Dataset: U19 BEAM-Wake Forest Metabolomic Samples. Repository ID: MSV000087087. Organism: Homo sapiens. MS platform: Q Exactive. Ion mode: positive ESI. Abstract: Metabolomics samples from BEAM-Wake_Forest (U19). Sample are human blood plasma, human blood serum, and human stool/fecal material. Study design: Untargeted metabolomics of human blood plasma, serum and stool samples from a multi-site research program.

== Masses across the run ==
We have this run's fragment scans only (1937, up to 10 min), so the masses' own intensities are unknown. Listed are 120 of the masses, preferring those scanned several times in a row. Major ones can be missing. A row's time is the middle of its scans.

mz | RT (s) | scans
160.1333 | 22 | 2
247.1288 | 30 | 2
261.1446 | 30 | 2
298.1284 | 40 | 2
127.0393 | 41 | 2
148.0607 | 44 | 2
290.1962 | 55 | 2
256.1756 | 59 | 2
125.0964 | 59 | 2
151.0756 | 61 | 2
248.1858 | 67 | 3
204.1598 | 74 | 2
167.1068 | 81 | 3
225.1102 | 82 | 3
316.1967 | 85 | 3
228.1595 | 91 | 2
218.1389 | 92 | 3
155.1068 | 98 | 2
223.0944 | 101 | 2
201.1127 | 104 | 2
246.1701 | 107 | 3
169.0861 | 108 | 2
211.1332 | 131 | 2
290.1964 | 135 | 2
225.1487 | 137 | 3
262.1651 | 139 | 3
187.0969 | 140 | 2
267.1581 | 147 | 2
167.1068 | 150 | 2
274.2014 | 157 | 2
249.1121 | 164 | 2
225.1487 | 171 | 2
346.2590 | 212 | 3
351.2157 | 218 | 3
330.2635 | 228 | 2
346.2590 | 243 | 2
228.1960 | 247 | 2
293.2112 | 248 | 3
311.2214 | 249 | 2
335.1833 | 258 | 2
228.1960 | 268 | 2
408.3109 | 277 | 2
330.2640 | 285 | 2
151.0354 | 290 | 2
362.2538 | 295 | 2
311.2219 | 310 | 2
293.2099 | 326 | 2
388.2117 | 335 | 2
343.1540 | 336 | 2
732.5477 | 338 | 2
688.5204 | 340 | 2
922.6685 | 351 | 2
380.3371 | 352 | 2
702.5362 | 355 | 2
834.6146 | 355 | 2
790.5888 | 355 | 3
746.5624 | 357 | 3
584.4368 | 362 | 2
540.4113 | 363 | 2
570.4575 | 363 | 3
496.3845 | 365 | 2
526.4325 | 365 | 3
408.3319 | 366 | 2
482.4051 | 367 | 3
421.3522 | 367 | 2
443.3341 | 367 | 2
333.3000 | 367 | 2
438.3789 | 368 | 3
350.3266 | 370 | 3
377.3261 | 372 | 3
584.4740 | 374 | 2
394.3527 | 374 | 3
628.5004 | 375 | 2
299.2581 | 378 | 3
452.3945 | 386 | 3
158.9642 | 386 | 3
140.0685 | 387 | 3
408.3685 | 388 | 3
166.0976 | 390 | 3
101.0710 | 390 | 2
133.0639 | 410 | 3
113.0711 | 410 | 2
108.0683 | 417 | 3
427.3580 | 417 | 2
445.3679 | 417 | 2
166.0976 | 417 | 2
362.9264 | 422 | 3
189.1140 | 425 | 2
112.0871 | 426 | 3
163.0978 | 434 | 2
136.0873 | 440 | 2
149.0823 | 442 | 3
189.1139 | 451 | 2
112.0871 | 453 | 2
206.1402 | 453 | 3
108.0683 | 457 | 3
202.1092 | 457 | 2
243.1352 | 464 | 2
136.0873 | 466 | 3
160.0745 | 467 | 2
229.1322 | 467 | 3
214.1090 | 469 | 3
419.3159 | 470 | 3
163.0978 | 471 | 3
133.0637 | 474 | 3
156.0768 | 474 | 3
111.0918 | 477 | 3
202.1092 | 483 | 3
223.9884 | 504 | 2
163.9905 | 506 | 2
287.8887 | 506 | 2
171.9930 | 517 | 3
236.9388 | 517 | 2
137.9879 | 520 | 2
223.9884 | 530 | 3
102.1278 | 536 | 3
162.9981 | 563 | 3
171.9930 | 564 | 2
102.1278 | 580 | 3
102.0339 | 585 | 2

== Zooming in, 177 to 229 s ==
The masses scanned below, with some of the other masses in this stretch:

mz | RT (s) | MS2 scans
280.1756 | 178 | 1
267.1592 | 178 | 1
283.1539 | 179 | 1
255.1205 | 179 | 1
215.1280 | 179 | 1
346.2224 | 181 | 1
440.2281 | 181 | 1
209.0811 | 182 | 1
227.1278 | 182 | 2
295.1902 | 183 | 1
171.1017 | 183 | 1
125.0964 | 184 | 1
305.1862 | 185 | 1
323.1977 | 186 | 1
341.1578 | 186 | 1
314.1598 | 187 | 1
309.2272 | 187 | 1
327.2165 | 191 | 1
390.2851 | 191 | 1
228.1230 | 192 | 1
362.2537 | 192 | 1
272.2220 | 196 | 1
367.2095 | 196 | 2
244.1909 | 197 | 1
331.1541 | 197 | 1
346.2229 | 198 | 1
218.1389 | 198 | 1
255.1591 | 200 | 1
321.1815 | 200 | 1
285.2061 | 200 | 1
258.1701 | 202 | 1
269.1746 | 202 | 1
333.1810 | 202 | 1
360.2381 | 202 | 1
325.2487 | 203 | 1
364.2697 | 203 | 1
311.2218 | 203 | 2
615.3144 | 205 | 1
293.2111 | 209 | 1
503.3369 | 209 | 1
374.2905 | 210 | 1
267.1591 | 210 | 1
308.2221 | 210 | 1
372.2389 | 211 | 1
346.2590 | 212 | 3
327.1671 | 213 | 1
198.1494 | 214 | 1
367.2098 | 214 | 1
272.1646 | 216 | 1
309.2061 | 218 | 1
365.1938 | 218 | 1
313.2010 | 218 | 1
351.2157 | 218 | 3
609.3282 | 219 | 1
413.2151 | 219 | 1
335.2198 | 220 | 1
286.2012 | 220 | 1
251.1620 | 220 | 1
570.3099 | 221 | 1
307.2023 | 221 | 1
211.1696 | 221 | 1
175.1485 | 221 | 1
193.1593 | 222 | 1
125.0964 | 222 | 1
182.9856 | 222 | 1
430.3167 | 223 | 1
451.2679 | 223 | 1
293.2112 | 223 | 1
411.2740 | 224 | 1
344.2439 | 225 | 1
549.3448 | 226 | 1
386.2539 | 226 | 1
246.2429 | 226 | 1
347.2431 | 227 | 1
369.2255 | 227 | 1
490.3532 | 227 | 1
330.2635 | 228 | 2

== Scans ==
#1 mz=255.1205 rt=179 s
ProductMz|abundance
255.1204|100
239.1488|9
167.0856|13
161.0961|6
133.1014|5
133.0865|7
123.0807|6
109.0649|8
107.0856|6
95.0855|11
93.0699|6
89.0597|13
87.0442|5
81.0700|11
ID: Ion C11H20NaO5+, likely [M+Na]+ of C11H20O5; structure open. This ion alone may not settle the call. Estimated probability 0.89.
Peak formulas, by exact mass: 255.1204 = precursor; 161.0961 = C11H13O+; 133.1014 = C10H13+; 133.0865 = C6H13O3+; 123.0807 = C8H11O+; 109.0649 = C7H9O+; 107.0856 = C8H11+; 95.0855 = C7H11+; 93.0699 = C7H9+; 89.0597 = C4H9O2+; 87.0442 = C4H7O2+; 81.0700 = C6H9+

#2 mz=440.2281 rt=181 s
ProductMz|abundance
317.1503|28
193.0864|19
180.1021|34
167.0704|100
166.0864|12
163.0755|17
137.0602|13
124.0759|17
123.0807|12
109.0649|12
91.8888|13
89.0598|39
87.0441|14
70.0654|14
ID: The ion is C22H34NO8+. Estimated probability 0.97.
Peak formulas, by exact mass: 193.0864 = C11H13O3+; 180.1021 = C10H14NO2+; 167.0704 = C9H11O3+; 166.0864 = C9H12NO2+; 163.0755 = C10H11O2+; 137.0602 = C8H9O2+; 123.0807 = C8H11O+; 109.0649 = C7H9O+; 89.0598 = C4H9O2+; 87.0441 = C4H7O2+

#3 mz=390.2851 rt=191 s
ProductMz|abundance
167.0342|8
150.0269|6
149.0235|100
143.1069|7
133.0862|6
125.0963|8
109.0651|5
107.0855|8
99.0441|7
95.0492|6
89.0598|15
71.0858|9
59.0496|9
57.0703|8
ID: The ion is C20H40NO6+. Estimated probability 0.93.
Peak formulas, by exact mass: 167.0342 = C8H7O4+; 149.0235 = C8H5O3+; 143.1069 = C8H15O2+; 133.0862 = C6H13O3+; 125.0963 = C8H13O+; 109.0651 = C7H9O+; 107.0855 = C8H11+; 99.0441 = C5H7O2+; 95.0492 = C6H7O+; 89.0598 = C4H9O2+; 71.0858 = C5H11+; 59.0496 = C3H7O+; 57.0703 = C4H9+

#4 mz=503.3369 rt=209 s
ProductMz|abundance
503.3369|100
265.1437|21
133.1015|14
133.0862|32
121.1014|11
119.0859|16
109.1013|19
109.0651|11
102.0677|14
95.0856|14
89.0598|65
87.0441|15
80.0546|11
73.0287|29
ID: The ion is C30H47O6+. Estimated probability 0.99.
Peak formulas, by exact mass: 503.3369 = precursor; 265.1437 = C15H21O4+; 133.1015 = C10H13+; 121.1014 = C9H13+; 119.0859 = C9H11+; 109.1013 = C8H13+; 109.0651 = C7H9O+; 95.0856 = C7H11+; 87.0441 = C4H7O2+; 73.0287 = C3H5O2+

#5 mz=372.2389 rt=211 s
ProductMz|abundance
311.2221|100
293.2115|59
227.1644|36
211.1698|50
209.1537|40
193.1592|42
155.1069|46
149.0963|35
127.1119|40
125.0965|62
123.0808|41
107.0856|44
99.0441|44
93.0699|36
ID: Candidate ion formulas, none certain: C19H34NO6+ 0.69. If C19H34NO6+: peaks explained: 311.2221 C18H31O4+, 293.2115 C18H29O3+, 227.1644 C13H23O3+, 211.1698 C13H23O2+, 209.1537 C13H21O2+, 193.1592 C13H21O+, 155.1069 C9H15O2+, 149.0963 C10H13O+, 127.1119 C8H15O+, 125.0965 C8H13O+, 123.0808 C8H11O+, 107.0856 C8H11+, 99.0441 C5H7O2+, 93.0699 C7H9+. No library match.

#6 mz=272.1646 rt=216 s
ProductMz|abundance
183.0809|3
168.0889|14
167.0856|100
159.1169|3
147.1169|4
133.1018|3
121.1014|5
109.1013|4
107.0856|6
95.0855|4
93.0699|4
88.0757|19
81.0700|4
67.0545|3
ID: The ion is C17H22NO2+. Estimated probability 1.00.
Candidates, with the chance of each: 0.16 Diphenhydramine-N-oxide, C[N+](C)([O-])CCOC(c1ccccc1)c1ccccc1 as [M+H]+; 0.10 (4-phenylphenyl)methyl butanoate, CCCC(=O)OCc1ccc(-c2ccccc2)cc1 as [M+NH4]+; 0.74 something else
Peak formulas, by exact mass: 167.0856 = C13H11+; 121.1014 = C9H13+; 109.1013 = C8H13+; 107.0856 = C8H11+; 93.0699 = C7H9+; 88.0757 = C4H10NO+

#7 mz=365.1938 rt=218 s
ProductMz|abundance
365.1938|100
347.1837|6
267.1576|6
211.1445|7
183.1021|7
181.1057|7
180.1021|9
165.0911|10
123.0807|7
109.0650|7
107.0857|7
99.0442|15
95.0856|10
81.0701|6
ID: Tentative composition C18H30NaO6+. Estimated probability 0.63.
Peak formulas, by exact mass: 365.1938 = precursor; 347.1837 = C18H28NaO5+ (H2O lost); 267.1576 = C13H24NaO4+ (C5H6O2 lost); 183.1021 = C10H15O3+; 165.0911 = C10H13O2+; 123.0807 = C8H11O+; 109.0650 = C7H9O+; 107.0857 = C8H11+; 99.0442 = C5H7O2+; 95.0856 = C7H11+; 81.0701 = C6H9+

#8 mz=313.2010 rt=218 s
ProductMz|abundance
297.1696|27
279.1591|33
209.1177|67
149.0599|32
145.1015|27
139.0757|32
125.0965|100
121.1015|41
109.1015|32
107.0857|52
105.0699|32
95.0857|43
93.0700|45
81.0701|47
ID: The ion is C17H29O5+. Estimated probability 0.95.
Peak formulas, by exact mass: 297.1696 = C16H25O5+ (CH4 lost); 279.1591 = C16H23O4+; 209.1177 = C12H17O3+; 149.0599 = C9H9O2+; 145.1015 = C11H13+; 139.0757 = C8H11O2+; 125.0965 = C8H13O+; 121.1015 = C9H13+; 109.1015 = C8H13+; 107.0857 = C8H11+; 105.0699 = C8H9+; 95.0857 = C7H11+; 93.0700 = C7H9+; 81.0701 = C6H9+

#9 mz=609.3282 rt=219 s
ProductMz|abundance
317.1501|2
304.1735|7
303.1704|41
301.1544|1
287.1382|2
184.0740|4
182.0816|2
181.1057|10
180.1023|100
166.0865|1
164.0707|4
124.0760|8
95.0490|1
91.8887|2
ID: Tentative composition C33H45N4O7+. Estimated probability 0.87.
Peak formulas, by exact mass: 303.1704 = C17H23N2O3+; 180.1023 = C10H14NO2+; 124.0760 = C7H10NO+

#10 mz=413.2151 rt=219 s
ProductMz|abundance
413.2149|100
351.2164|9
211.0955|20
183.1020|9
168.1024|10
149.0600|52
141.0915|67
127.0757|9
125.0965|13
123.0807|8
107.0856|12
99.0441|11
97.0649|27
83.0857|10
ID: By mass alone: 168.1024 C9H14NO2+, 141.0915 C8H13O2+, 127.0757 C7H11O2+, 125.0965 C8H13O+, 123.0807 C8H11O+, 107.0856 C8H11+, 99.0441 C5H7O2+, 97.0649 C6H9O+, 83.0857 C6H11+. No formula scored well. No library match.

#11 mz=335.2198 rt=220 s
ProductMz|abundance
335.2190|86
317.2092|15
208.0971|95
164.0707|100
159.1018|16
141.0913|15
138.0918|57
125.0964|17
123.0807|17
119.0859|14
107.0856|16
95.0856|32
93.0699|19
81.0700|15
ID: The ion is C18H32NaO4+. This ion alone may not settle the call.

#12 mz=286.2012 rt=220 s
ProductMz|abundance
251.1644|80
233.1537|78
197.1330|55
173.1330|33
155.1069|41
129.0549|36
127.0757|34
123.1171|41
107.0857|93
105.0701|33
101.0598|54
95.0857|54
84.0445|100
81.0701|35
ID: The ion is C15H28NO4+. Estimated probability 1.00.
Peak formulas, by exact mass: 251.1644 = C15H23O3+ (H2O + NH3 lost); 233.1537 = C15H21O2+ (2 H2O + NH3 lost); 197.1330 = C15H17+; 173.1330 = C13H17+; 155.1069 = C9H15O2+; 129.0549 = C6H9O3+; 127.0757 = C7H11O2+; 123.1171 = C9H15+; 107.0857 = C8H11+; 105.0701 = C8H9+; 101.0598 = C5H9O2+; 95.0857 = C7H11+; 81.0701 = C6H9+

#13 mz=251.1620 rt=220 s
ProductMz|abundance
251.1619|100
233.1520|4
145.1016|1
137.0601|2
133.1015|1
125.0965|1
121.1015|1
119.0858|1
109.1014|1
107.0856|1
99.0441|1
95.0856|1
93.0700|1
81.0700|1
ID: Tentative composition C13H24NaO3+. Estimated probability 0.81.
Peak formulas, by exact mass: 251.1619 = precursor; 233.1520 = C13H22NaO2+ (H2O lost); 145.1016 = C11H13+; 133.1015 = C10H13+; 125.0965 = C8H13O+; 121.1015 = C9H13+; 119.0858 = C9H11+; 109.1014 = C8H13+; 107.0856 = C8H11+; 99.0441 = C5H7O2+; 95.0856 = C7H11+; 93.0700 = C7H9+; 81.0700 = C6H9+

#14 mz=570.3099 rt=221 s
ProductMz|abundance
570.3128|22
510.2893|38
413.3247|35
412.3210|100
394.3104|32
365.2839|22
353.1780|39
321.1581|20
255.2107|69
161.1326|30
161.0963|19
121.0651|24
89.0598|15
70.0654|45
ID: Ion C29H48NO8S+, likely [M+H]+ of C29H47NO8S; structure open. Estimated probability 0.92.
Peak formulas, by exact mass: 570.3128 = precursor; 510.2893 = C27H44NO6S+ (C2H4O2 lost); 412.3210 = C27H42NO2+; 394.3104 = C27H40NO+; 365.2839 = C26H37O+; 353.1780 = C19H29O4S+; 321.1581 = C17H23NO5+•; 255.2107 = C19H27+; 161.1326 = C12H17+; 161.0963 = C11H13O+; 121.0651 = C8H9O+; 70.0654 = C4H8N+

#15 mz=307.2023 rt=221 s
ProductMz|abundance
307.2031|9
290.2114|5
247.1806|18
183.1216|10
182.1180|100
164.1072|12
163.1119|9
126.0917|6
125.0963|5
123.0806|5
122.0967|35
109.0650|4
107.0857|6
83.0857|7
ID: Ion C17H27N2O3+, likely [M+H]+ of C17H26N2O3; structure open. This scan alone may not settle the call. Estimated probability 0.71.
Peak formulas, by exact mass: 307.2031 = precursor; 247.1806 = C15H23N2O+ (C2H4O2 lost); 182.1180 = C10H16NO2+; 164.1072 = C10H14NO+; 163.1119 = C11H15O+; 126.0917 = C7H12NO+; 125.0963 = C8H13O+; 123.0806 = C8H11O+; 122.0967 = C8H12N+; 109.0650 = C7H9O+; 107.0857 = C8H11+; 83.0857 = C6H11+

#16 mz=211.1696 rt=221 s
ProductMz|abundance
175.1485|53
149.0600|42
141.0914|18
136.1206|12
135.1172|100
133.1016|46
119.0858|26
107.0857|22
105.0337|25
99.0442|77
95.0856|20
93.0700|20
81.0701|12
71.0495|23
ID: Ion C13H23O2+, likely [M+H]+ of C13H22O2; structure open. Estimated probability 0.94.
Peak formulas, by exact mass: 175.1485 = C13H19+ (2 H2O lost); 141.0914 = C8H13O2+ (C5H10 lost); 135.1172 = C10H15+ (C3H8O2 lost); 133.1016 = C10H13+; 107.0857 = C8H11+; 99.0442 = C5H7O2+; 95.0856 = C7H11+; 93.0700 = C7H9+; 81.0701 = C6H9+; 71.0495 = C4H7O+

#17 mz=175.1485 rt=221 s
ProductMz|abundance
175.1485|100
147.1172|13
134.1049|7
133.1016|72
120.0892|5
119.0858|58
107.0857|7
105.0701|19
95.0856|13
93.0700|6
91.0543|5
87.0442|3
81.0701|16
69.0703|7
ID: Comes out with scan 16, and together they fit one molecule, C13H22O2, as [M+H]+ there and [M+H-2H2O]+ here. So this ion is probably C13H19+.
Candidates for C13H20O [M+H-H2O]+, with the chance of each: 0.12 2,5,5-trimethyl-1,3,6,7-tetrahydronaphthalen-2-ol, CC1(O)CC=C2C(=CCCC2(C)C)C1; 0.03 CC1=CC2=CC(O)CC(C)(C)C2CC1 (in silico); 0.85 something else
Peak formulas, by exact mass: 175.1485 = precursor; 147.1172 = C11H15+ (C2H4 lost); 133.1016 = C10H13+ (C3H6 lost); 119.0858 = C9H11+ (C4H8 lost); 107.0857 = C8H11+ (C5H8 lost); 105.0701 = C8H9+ (C5H10 lost); 95.0856 = C7H11+ (C6H8 lost); 93.0700 = C7H9+ (C6H10 lost); 91.0543 = C7H7+ (C6H12 lost); 81.0701 = C6H9+ (C7H10 lost); 69.0703 = C5H9+

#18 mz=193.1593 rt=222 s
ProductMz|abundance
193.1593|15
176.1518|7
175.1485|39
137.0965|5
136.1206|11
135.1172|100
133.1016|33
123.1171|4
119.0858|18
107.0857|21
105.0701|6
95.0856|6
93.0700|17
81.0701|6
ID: Comes out with scan 16, and together they fit one molecule, C13H22O2, as [M+H]+ there and [M+H-H2O]+ here. So this ion is probably C13H21O+.
Candidates for C13H20O [M+H]+, with the chance of each: 0.10 Ionone, CC(=O)C=CC1C(C)=CCCC1(C)C; 0.05 1-(3-methyl-6-prop-1-en-2-ylcyclohex-2-en-1-yl)propan-2-one, C=C(C)C1CCC(C)=CC1CC(C)=O; 0.04 pseudoionone, CC(=O)C=CC=C(C)CCC=C(C)C; 0.81 something else
Peak formulas, by exact mass: 193.1593 = precursor; 175.1485 = C13H19+ (H2O lost); 137.0965 = C9H13O+ (C4H8 lost); 135.1172 = C10H15+ (C3H6O lost); 133.1016 = C10H13+ (C3H8O lost); 123.1171 = C9H15+ (C4H6O lost); 119.0858 = C9H11+ (C4H10O lost); 107.0857 = C8H11+ (C5H10O lost); 105.0701 = C8H9+ (C5H12O lost); 95.0856 = C7H11+ (C6H10O lost); 93.0700 = C7H9+; 81.0701 = C6H9+

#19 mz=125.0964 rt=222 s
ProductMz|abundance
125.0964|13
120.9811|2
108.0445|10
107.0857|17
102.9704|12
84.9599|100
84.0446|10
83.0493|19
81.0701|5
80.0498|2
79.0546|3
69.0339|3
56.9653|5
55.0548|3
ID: Ion C8H13O+, likely [M+H]+ of C8H12O; structure open. Much of the strong signal is not assigned to this ion.

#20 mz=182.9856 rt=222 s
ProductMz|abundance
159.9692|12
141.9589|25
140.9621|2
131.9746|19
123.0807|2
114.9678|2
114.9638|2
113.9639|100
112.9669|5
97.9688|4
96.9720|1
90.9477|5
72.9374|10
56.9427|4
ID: Reads as inorganic or metal-containing ion. Estimated probability 0.80.

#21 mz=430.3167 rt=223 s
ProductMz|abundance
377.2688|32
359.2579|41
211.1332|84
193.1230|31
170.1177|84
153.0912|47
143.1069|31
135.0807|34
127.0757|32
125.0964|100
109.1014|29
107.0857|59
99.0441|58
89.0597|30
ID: Tentative composition C23H44NO6+. Estimated probability 0.81.
Peak formulas, by exact mass: 377.2688 = C23H37O4+ (2 H2O + NH3 lost); 359.2579 = C23H35O3+; 211.1332 = C12H19O3+; 193.1230 = C12H17O2+; 170.1177 = C9H16NO2+; 153.0912 = C9H13O2+; 143.1069 = C8H15O2+; 135.0807 = C9H11O+; 127.0757 = C7H11O2+; 125.0964 = C8H13O+; 109.1014 = C8H13+; 107.0857 = C8H11+; 99.0441 = C5H7O2+

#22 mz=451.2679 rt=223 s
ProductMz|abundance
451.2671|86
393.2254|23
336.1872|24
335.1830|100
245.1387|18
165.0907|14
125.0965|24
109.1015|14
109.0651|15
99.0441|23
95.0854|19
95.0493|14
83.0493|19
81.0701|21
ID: Tentative composition C23H40NaO7+. Estimated probability 0.56.
Peak formulas, by exact mass: 451.2671 = precursor; 393.2254 = C20H34NaO6+ (C3H6O lost); 335.1830 = C17H28NaO5+; 245.1387 = C12H21O5+; 165.0907 = C10H13O2+; 125.0965 = C8H13O+; 109.1015 = C8H13+; 109.0651 = C7H9O+; 99.0441 = C5H7O2+; 95.0854 = C7H11+; 95.0493 = C6H7O+; 83.0493 = C5H7O+; 81.0701 = C6H9+

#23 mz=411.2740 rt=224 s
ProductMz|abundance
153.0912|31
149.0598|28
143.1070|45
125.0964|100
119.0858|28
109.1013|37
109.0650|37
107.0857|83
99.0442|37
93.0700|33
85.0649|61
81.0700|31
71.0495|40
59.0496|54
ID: The ion is C23H39O6+. Estimated probability 1.00.
Peak formulas, by exact mass: 153.0912 = C9H13O2+; 149.0598 = C9H9O2+; 143.1070 = C8H15O2+; 125.0964 = C8H13O+; 119.0858 = C9H11+; 109.1013 = C8H13+; 109.0650 = C7H9O+; 107.0857 = C8H11+; 99.0442 = C5H7O2+; 93.0700 = C7H9+; 85.0649 = C5H9O+; 81.0700 = C6H9+; 71.0495 = C4H7O+; 59.0496 = C3H7O+

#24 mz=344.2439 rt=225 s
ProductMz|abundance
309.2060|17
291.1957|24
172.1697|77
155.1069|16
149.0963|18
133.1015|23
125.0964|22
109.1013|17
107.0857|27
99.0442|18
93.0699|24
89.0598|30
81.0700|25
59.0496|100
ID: The ion is C18H34NO5+. This scan alone may not settle the call. Estimated probability 0.97.
Peak formulas, by exact mass: 309.2060 = C18H29O4+ (H2O + NH3 lost); 291.1957 = C18H27O3+ (2 H2O + NH3 lost); 172.1697 = C10H22NO+; 155.1069 = C9H15O2+; 149.0963 = C10H13O+; 133.1015 = C10H13+; 125.0964 = C8H13O+; 109.1013 = C8H13+; 107.0857 = C8H11+; 99.0442 = C5H7O2+; 93.0699 = C7H9+; 81.0700 = C6H9+; 59.0496 = C3H7O+

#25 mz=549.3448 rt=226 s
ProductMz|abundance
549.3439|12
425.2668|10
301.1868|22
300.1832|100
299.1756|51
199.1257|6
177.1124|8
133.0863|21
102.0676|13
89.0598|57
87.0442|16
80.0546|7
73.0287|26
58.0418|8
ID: Tentative composition C32H45N4O4+. This scan alone may not settle the call. Estimated probability 0.89.
Peak formulas, by exact mass: 549.3439 = precursor; 300.1832 = C18H24N2O2+•; 299.1756 = C18H23N2O2+; 87.0442 = C4H7O2+; 73.0287 = C3H5O2+

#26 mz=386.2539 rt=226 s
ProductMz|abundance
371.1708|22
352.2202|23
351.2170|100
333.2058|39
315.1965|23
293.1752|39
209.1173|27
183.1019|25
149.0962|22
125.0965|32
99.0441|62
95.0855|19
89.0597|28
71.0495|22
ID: Ion C20H36NO6+, likely [M+NH4]+ of C20H32O6; structure open. Estimated probability 0.97.
Peak formulas, by exact mass: 351.2170 = C20H31O5+ (H2O + NH3 lost); 333.2058 = C20H29O4+ (2 H2O + NH3 lost); 315.1965 = C20H27O3+; 293.1752 = C17H25O4+; 209.1173 = C12H17O3+; 183.1019 = C10H15O3+; 149.0962 = C10H13O+; 125.0965 = C8H13O+; 99.0441 = C5H7O2+; 95.0855 = C7H11+; 89.0597 = C4H9O2+; 71.0495 = C4H7O+

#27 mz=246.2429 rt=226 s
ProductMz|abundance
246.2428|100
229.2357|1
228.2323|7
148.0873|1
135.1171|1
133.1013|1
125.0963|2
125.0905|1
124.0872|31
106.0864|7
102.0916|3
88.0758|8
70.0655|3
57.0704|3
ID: The ion is C14H32NO2+.

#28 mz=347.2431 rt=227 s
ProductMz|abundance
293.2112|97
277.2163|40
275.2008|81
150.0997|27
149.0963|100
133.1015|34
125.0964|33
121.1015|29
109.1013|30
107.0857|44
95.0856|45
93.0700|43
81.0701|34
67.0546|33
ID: Ion C18H35O6+, likely [M+H]+ of C18H34O6; structure open. Estimated probability 0.95.
Peak formulas, by exact mass: 293.2112 = C18H29O3+ (3 H2O lost); 275.2008 = C18H27O2+; 149.0963 = C10H13O+; 133.1015 = C10H13+; 125.0964 = C8H13O+; 121.1015 = C9H13+; 109.1013 = C8H13+; 107.0857 = C8H11+; 95.0856 = C7H11+; 93.0700 = C7H9+; 81.0701 = C6H9+; 67.0546 = C5H7+

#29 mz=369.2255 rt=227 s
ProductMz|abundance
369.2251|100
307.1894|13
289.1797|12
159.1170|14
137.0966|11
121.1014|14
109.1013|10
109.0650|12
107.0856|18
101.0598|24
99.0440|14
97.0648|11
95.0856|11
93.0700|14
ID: Appears at about the same time as scan 28, and together they fit one molecule, C18H34O6, as [M+H]+ there and [M+Na]+ here. A weak lead: FA 18:1;O4, C18H34O6, [M+Na]+. This ion alone may not settle the call. Estimated probability 0.81.
Peak formulas, by exact mass: 369.2251 = precursor; 307.1894 = C16H28NaO4+ (C2H6O2 lost); 159.1170 = C12H15+; 137.0966 = C9H13O+; 121.1014 = C9H13+; 109.1013 = C8H13+; 109.0650 = C7H9O+; 107.0856 = C8H11+; 101.0598 = C5H9O2+; 99.0440 = C5H7O2+; 97.0648 = C6H9O+; 95.0856 = C7H11+; 93.0700 = C7H9+

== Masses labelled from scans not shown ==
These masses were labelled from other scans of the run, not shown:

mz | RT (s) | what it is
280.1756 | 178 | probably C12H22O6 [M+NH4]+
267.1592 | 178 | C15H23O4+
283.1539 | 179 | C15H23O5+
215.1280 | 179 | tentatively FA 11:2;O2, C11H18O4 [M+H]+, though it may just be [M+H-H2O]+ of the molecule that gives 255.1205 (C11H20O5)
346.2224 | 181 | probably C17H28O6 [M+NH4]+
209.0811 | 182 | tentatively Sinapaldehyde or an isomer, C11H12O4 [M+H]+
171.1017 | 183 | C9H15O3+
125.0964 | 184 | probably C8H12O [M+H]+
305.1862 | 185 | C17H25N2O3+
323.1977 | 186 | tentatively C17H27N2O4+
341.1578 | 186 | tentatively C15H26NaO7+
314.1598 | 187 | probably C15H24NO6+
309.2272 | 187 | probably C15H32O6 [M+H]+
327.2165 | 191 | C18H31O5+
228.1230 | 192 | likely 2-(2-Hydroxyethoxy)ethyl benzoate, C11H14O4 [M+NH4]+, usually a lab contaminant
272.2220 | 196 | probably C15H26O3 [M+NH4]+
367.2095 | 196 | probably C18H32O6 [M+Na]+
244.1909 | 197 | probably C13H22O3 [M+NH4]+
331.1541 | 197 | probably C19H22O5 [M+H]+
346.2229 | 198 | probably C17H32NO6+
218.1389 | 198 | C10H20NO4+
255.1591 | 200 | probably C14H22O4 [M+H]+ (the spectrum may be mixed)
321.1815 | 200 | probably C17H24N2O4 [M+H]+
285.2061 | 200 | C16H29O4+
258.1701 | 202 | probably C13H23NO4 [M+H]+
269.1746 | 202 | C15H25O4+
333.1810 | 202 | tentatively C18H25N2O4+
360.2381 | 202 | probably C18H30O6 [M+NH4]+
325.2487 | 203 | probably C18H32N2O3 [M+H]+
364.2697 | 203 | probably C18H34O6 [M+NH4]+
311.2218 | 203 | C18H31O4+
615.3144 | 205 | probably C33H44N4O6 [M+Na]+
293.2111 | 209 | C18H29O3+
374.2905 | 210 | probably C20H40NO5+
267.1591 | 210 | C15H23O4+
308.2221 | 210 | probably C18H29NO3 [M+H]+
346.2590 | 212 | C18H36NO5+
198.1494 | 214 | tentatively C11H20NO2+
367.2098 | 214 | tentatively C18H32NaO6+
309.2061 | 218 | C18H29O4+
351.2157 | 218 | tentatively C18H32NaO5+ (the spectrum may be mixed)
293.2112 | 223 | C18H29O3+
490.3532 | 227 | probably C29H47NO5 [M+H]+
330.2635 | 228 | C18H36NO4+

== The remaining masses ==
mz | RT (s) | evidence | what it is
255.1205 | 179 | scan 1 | probably C11H20O5 [M+Na]+
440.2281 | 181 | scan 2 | C22H34NO8+
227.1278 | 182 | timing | probably [M+H-2H2O]+ of the molecule that gives 280.1756 (C12H22O6)
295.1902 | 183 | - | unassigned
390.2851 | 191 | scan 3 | C20H40NO6+
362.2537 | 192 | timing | probably [M+NH4]+ of the molecule that gives 367.2095 (C18H32O6)
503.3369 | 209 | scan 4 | C30H47O6+
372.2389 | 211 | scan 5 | unassigned
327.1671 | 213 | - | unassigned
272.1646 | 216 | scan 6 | C17H22NO2+
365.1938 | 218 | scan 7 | tentatively C18H30NaO6+
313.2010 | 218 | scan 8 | C17H29O5+
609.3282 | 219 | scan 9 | tentatively C33H45N4O7+
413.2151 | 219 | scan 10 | unassigned
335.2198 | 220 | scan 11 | probably C18H32NaO4+
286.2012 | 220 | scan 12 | C15H28NO4+
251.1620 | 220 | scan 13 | tentatively C13H24NaO3+
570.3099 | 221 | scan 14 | probably C29H47NO8S [M+H]+
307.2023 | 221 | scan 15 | probably C17H26N2O3 [M+H]+
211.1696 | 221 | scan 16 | probably C13H22O2 [M+H]+
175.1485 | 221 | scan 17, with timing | probably [M+H-2H2O]+ of the molecule that gives 211.1696 (C13H22O2)
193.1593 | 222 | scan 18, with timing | probably [M+H-H2O]+ of the molecule that gives 211.1696 (C13H22O2)
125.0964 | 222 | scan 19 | probably C8H12O [M+H]+ (the spectrum may be mixed)
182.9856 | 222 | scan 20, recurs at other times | probably an inorganic or metal-containing ion (perhaps background, or a peak's tail)
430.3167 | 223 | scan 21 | tentatively C23H44NO6+
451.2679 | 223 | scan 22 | tentatively C23H40NaO7+
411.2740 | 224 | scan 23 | C23H39O6+
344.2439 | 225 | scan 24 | probably C18H34NO5+
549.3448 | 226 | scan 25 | tentatively C32H45N4O4+
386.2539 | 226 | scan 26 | probably C20H32O6 [M+NH4]+
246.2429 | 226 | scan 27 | probably C14H32NO2+
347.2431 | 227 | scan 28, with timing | probably [M+H]+ of the molecule that gives 369.2255 (tentatively FA 18:1;O4)
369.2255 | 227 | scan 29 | tentatively FA 18:1;O4, C18H34O6 [M+Na]+

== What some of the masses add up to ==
- At 178 s, 2 masses probably come from one molecule, C12H22O6: 280.1756 [M+NH4]+ and 227.1278 [M+H-2H2O]+.
- At 196 s, 2 masses probably come from one molecule, C18H32O6: 367.2095 [M+Na]+ and 362.2537 [M+NH4]+.
- At 221 s, 3 masses probably come from one molecule, C13H22O2: 211.1696 [M+H]+, 193.1593 [M+H-H2O]+ and 175.1485 [M+H-2H2O]+.
- At 227 s, 2 masses probably come from one molecule, tentatively FA 18:1;O4 (C18H34O6): 369.2255 [M+Na]+ and 347.2431 [M+H]+.